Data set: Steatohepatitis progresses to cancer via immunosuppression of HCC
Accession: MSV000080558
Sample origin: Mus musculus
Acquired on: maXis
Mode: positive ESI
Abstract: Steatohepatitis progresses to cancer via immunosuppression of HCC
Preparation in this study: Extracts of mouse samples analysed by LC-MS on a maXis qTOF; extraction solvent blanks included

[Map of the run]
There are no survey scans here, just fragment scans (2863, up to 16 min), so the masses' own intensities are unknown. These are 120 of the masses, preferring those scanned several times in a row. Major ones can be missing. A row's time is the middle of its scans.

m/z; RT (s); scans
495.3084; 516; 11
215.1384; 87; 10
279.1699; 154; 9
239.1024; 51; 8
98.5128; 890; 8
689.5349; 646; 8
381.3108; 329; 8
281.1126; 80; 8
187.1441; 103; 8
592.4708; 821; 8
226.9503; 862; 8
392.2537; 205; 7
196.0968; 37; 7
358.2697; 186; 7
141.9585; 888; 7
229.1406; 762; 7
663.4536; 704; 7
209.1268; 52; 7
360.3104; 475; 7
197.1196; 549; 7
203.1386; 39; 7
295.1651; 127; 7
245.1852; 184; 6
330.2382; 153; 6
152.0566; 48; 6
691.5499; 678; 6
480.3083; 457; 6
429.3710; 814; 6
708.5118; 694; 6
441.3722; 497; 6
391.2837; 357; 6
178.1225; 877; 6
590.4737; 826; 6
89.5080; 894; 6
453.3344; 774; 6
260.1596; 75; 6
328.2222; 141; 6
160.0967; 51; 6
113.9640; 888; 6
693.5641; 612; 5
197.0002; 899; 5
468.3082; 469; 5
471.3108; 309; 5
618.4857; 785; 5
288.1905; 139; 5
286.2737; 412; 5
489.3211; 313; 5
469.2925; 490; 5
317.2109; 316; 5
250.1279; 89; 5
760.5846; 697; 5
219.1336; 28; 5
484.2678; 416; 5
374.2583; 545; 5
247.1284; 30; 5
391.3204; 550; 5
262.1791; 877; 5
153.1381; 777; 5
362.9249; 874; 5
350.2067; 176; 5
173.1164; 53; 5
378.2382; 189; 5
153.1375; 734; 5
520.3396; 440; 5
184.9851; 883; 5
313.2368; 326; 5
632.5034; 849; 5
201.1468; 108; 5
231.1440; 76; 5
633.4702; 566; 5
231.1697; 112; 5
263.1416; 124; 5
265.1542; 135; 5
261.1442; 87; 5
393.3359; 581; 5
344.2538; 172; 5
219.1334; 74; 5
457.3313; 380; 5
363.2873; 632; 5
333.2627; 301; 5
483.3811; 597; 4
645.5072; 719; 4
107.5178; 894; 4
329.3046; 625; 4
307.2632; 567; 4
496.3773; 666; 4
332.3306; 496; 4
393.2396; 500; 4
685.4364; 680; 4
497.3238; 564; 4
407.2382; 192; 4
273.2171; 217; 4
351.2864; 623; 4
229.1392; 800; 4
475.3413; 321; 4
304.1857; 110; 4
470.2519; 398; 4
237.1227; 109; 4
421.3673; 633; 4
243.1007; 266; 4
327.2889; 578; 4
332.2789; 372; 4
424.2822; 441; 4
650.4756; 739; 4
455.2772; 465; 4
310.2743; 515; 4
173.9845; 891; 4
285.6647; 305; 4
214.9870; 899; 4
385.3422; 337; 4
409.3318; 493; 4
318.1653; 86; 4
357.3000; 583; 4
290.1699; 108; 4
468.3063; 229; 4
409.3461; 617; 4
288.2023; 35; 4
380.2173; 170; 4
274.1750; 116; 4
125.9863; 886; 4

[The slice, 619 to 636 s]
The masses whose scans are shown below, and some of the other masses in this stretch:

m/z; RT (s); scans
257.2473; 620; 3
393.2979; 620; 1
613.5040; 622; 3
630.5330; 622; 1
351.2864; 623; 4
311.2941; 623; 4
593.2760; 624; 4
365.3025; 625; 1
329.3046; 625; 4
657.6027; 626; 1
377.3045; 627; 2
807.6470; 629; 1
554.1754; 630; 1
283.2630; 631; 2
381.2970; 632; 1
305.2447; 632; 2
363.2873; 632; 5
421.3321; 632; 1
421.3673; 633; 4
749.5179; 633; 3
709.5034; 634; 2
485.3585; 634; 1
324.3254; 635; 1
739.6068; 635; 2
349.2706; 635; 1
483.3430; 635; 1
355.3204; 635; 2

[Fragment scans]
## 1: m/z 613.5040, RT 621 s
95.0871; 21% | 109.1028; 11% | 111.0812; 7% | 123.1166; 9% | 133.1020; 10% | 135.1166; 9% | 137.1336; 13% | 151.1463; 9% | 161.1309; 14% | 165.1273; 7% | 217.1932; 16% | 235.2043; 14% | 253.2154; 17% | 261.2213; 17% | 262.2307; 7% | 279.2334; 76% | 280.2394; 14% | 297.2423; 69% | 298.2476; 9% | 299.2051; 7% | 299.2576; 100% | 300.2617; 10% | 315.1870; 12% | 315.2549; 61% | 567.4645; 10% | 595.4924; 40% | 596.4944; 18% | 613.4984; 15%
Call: Tentative composition C36H69O7+. Another ion of the same compound would help confirm this.

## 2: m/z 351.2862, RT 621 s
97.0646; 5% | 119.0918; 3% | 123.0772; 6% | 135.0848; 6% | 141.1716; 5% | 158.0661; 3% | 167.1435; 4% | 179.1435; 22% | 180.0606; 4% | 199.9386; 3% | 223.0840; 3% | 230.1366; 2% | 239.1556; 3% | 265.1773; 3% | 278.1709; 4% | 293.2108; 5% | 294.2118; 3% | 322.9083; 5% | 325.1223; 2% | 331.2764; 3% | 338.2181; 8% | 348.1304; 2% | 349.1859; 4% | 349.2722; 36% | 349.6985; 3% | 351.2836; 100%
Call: Fragments with one fitting formula: 97.0646 C6H9O+. Formula: undetermined. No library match.

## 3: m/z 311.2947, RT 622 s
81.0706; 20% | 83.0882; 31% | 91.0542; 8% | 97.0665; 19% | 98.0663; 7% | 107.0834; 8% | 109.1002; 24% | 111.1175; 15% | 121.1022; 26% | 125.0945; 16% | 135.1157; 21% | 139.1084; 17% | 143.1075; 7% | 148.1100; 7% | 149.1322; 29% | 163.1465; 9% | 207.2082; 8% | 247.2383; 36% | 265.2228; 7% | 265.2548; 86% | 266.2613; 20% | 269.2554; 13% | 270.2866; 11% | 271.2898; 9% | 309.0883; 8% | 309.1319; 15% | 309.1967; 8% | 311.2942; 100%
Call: Composition C20H39O2+; not identified further.

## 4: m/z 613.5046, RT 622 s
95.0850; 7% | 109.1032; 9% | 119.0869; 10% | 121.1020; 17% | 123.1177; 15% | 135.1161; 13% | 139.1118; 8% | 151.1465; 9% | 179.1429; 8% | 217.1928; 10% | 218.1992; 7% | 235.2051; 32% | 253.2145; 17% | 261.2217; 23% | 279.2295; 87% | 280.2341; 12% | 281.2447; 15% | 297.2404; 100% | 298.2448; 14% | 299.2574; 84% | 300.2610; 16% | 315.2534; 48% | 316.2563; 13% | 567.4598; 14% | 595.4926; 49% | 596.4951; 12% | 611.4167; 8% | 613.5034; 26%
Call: Tentative composition C36H69O7+.
Annotated peaks:
  95.0850 C7H11+
  135.1161 C10H15+
  139.1118 C9H15O+
  179.1429 C12H19O+
  235.2051 C16H27O+
  261.2217 C18H29O+
  297.2404 C18H33O3+
  299.2574 C18H35O3+
  315.2534 C18H35O4+
  567.4598 C34H63O6+
  595.4926 C36H67O6+
  613.5034 precursor

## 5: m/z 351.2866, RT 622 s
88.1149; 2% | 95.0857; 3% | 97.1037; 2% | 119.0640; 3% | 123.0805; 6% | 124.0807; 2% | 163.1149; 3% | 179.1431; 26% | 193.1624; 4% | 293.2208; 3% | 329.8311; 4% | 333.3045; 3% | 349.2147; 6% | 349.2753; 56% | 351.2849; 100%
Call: Composition C20H40NaO3+; not identified further. Another ion of the same compound would help confirm this.

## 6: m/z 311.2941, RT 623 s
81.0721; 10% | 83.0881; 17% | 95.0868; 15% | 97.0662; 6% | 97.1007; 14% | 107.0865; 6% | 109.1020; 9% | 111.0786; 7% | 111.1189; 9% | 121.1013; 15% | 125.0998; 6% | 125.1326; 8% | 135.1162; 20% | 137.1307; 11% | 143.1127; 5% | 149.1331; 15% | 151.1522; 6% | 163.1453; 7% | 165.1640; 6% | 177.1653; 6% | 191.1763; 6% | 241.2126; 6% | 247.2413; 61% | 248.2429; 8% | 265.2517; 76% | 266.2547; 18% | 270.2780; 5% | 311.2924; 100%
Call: Likely the lipid FA 18:1 ethyl ester (C20H38O2, [M+H]+). This scan alone may not settle the call.
Annotated peaks:
  97.1007 C7H13+
  121.1013 C9H13+
  125.1326 C9H17+
  135.1162 C10H15+
  149.1331 C11H17+
  165.1640 C12H21+
  247.2413 C18H31+
  265.2517 C18H33O+
  311.2924 precursor

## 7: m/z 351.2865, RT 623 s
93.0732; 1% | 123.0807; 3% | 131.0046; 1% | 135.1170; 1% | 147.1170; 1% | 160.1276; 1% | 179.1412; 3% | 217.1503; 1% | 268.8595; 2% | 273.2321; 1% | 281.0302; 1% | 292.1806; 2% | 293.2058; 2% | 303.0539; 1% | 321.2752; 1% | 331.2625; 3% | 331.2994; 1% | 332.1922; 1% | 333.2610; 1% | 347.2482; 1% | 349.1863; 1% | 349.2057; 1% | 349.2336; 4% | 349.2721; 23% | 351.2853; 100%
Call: Composition C20H40NaO3+; not identified further. Another ion of the same compound would help confirm this.

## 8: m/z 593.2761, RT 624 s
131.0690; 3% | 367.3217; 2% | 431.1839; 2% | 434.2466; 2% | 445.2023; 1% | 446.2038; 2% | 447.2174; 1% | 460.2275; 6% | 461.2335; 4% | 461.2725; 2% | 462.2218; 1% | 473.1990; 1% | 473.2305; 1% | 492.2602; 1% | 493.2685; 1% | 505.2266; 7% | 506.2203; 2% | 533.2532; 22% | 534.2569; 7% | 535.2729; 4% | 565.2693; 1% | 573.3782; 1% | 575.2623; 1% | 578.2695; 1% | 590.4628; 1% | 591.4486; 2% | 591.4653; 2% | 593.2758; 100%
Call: Tentative composition C35H37N4O5+. This scan alone may not settle the call.
Annotated peaks:
  434.2466 C31H32NO+
  447.2174 C29H27N4O+
  460.2275 C32H30NO2+
  461.2335 C30H29N4O+
  533.2532 C33H33N4O3+
  575.2623 C35H35N4O4+
  593.2758 precursor

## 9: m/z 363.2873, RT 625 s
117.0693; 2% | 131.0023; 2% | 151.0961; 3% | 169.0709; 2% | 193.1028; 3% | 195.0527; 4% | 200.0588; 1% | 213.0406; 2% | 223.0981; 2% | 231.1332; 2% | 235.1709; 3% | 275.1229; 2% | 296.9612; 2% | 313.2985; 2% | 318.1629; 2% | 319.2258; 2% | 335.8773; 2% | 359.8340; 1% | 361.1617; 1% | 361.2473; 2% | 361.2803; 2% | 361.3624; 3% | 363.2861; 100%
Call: Tentative composition C21H40NaO3+. Another ion of the same compound would help confirm this.

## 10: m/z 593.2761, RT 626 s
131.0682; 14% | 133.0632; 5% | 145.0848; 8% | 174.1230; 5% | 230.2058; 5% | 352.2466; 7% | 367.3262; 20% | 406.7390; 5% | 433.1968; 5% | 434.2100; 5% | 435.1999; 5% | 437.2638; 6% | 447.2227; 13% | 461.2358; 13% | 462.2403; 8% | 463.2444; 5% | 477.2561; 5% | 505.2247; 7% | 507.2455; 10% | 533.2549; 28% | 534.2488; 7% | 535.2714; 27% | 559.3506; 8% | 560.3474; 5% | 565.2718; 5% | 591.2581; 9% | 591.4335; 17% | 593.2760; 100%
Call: Tentative composition C35H37N4O5+. This scan alone may not settle the call.

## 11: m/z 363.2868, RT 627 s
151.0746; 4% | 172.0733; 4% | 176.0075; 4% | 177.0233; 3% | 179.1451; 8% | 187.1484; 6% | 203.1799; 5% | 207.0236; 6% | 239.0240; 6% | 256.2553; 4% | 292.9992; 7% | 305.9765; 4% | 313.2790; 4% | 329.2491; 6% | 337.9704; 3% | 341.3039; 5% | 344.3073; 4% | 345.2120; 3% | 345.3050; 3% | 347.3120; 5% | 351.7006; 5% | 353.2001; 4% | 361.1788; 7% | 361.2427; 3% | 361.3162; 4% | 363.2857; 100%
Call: Composition C21H40NaO3+; not identified further. Another ion of the same compound would help confirm this.

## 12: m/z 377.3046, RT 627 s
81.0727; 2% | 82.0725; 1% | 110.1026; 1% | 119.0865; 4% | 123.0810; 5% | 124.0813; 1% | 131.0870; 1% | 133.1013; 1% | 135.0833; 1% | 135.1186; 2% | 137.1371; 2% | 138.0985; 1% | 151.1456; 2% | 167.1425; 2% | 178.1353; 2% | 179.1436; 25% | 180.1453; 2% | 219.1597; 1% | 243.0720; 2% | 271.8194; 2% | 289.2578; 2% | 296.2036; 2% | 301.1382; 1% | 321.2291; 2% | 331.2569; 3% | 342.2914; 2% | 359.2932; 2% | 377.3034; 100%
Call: Composition C24H41O3+; not identified further.
Annotated peaks:
  123.0810 C8H11O+
  133.1013 C10H13+
  167.1425 C11H19O+
  179.1436 C12H19O+
  359.2932 C24H39O2+
  377.3034 precursor

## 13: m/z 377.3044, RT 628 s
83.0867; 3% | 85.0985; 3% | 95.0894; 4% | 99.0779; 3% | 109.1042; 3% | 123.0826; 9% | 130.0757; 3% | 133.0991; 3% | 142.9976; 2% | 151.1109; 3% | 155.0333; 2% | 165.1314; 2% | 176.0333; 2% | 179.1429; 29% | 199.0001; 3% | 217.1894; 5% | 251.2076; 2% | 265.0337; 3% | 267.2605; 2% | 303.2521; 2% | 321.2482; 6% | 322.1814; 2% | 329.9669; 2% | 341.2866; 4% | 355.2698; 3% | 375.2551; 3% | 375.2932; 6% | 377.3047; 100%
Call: Composition C24H41O3+; not identified further.

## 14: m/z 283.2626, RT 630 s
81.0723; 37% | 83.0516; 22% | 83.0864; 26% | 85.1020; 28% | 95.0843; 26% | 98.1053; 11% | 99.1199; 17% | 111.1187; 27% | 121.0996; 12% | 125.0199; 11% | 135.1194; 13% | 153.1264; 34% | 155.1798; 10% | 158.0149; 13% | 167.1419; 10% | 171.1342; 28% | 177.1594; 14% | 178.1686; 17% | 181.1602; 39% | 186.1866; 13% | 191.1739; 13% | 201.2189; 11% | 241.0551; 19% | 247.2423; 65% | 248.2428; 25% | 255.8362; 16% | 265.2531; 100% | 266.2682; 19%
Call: Composition C18H35O2+; not identified further.

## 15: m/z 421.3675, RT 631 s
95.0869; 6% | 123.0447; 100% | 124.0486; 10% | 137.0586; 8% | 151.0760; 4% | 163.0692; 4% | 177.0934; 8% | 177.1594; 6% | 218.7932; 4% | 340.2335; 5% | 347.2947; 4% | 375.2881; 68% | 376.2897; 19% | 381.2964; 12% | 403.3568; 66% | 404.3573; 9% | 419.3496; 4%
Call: Composition C27H49O3+; not identified further. This scan alone may not settle the call.
Annotated peaks:
  123.0447 C7H7O2+
  137.0586 C8H9O2+
  151.0760 C9H11O2+
  347.2947 C23H39O2+
  403.3568 C27H47O2+
Candidates for C27H48O3 [M+H]+, with the chance of each:
  Cholestane-3,5,6-triol, CC(C)CCCC(C)C1CCC2C3CC(O)C4(O)CC(O)CCC4(C)C3CCC12C, p=0.42
  other, p=0.58

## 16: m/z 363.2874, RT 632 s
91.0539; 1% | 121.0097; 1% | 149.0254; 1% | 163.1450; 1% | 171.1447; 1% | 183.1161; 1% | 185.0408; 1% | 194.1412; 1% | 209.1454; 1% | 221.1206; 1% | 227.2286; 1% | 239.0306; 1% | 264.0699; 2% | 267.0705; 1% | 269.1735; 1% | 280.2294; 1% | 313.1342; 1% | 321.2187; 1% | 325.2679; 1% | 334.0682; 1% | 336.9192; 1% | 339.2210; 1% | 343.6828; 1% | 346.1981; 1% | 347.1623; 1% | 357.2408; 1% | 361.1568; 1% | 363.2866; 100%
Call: Tentative composition C21H40NaO3+. Another ion of the same compound would help confirm this.

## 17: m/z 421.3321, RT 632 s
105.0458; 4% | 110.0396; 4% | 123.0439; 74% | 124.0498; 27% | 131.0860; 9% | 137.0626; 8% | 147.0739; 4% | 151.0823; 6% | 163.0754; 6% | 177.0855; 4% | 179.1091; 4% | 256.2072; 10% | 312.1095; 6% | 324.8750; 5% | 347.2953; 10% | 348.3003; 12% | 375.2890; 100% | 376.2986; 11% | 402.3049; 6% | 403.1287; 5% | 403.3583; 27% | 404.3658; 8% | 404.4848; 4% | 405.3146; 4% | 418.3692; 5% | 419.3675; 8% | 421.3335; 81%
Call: Neutral losses: C2H6O to 375.2890. Fragments with one fitting formula: 131.0860 C10H11+, 123.0439 C7H7O2+. Formula: undetermined. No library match.

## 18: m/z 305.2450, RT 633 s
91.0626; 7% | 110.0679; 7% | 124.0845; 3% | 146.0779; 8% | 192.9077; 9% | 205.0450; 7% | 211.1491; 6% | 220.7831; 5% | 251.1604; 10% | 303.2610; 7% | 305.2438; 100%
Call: Composition C18H34NaO2+; not identified further. Another ion of the same compound would help confirm this.

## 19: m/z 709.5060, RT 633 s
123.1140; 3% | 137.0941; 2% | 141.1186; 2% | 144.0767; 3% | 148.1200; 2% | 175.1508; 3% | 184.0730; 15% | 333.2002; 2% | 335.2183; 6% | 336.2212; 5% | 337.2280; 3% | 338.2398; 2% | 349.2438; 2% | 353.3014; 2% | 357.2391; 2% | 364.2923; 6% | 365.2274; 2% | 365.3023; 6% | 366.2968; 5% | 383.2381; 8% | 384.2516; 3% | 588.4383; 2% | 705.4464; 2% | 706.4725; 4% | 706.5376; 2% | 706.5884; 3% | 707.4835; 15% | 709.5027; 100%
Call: Formula: undetermined. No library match.

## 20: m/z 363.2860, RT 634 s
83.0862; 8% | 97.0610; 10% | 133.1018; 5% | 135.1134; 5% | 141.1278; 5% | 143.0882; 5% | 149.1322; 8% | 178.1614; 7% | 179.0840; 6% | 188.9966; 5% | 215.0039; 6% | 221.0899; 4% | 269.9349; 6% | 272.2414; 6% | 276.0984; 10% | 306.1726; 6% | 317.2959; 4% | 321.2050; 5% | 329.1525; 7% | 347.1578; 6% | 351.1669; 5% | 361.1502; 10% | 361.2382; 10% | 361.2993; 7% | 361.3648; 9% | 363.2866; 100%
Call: Tentative composition C21H40NaO3+. Another ion of the same compound would help confirm this.

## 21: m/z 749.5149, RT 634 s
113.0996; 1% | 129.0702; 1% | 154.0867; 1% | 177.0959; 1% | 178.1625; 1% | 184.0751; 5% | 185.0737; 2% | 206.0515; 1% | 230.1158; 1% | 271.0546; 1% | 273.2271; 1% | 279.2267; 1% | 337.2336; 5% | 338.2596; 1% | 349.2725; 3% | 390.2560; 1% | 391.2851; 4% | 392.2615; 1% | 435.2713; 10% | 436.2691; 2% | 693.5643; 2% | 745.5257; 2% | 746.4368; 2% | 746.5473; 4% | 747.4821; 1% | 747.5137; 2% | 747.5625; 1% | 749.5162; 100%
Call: Fragments with one fitting formula: 154.0867 C8H12NO2+, 129.0702 C10H9+. Formula: undetermined. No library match.

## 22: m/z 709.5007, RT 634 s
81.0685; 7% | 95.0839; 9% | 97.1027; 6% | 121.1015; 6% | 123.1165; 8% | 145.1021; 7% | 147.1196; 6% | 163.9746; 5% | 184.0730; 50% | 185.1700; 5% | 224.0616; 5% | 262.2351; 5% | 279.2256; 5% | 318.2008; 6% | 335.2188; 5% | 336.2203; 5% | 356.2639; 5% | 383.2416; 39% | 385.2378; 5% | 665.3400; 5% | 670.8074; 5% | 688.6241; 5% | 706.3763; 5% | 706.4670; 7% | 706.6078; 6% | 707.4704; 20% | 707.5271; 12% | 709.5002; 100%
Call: Fragments with one fitting formula: 123.1165 C9H15+, 121.1015 C9H13+. Formula: undetermined. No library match.

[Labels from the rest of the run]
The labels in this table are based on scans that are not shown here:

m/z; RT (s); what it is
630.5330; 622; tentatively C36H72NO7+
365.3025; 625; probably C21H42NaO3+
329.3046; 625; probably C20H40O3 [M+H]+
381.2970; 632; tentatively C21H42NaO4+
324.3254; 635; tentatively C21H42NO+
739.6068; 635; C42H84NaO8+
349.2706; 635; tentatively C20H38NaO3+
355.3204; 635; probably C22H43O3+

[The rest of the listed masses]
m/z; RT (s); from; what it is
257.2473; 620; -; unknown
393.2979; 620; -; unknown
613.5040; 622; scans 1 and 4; tentatively C36H69O7+
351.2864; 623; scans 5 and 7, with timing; probably [M+Na]+ of the molecule that gives 329.3046 (C20H40O3)
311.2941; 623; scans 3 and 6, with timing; likely FA 18:1 ethyl ester, C20H38O2 [M+H]+, though it may just be [M+H-H2O]+ of the molecule that gives 329.3046 (C20H40O3)
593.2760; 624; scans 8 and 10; tentatively C35H37N4O5+
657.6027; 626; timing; probably [2M+H]+ of the molecule that gives 329.3046 (C20H40O3)
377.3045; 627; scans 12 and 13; C24H41O3+
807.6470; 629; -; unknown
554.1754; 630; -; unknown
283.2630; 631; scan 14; probably C18H35O2+
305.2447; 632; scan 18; probably C18H34NaO2+
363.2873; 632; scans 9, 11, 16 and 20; tentatively C21H40NaO3+
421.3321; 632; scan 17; unknown
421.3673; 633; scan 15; probably C27H49O3+
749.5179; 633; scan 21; unknown
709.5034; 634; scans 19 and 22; unknown
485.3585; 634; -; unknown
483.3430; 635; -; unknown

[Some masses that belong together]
- At 625 s, 3 masses probably come from one molecule, C20H40O3: 329.3046 [M+H]+, 351.2864 [M+Na]+ and 657.6027 [2M+H]+.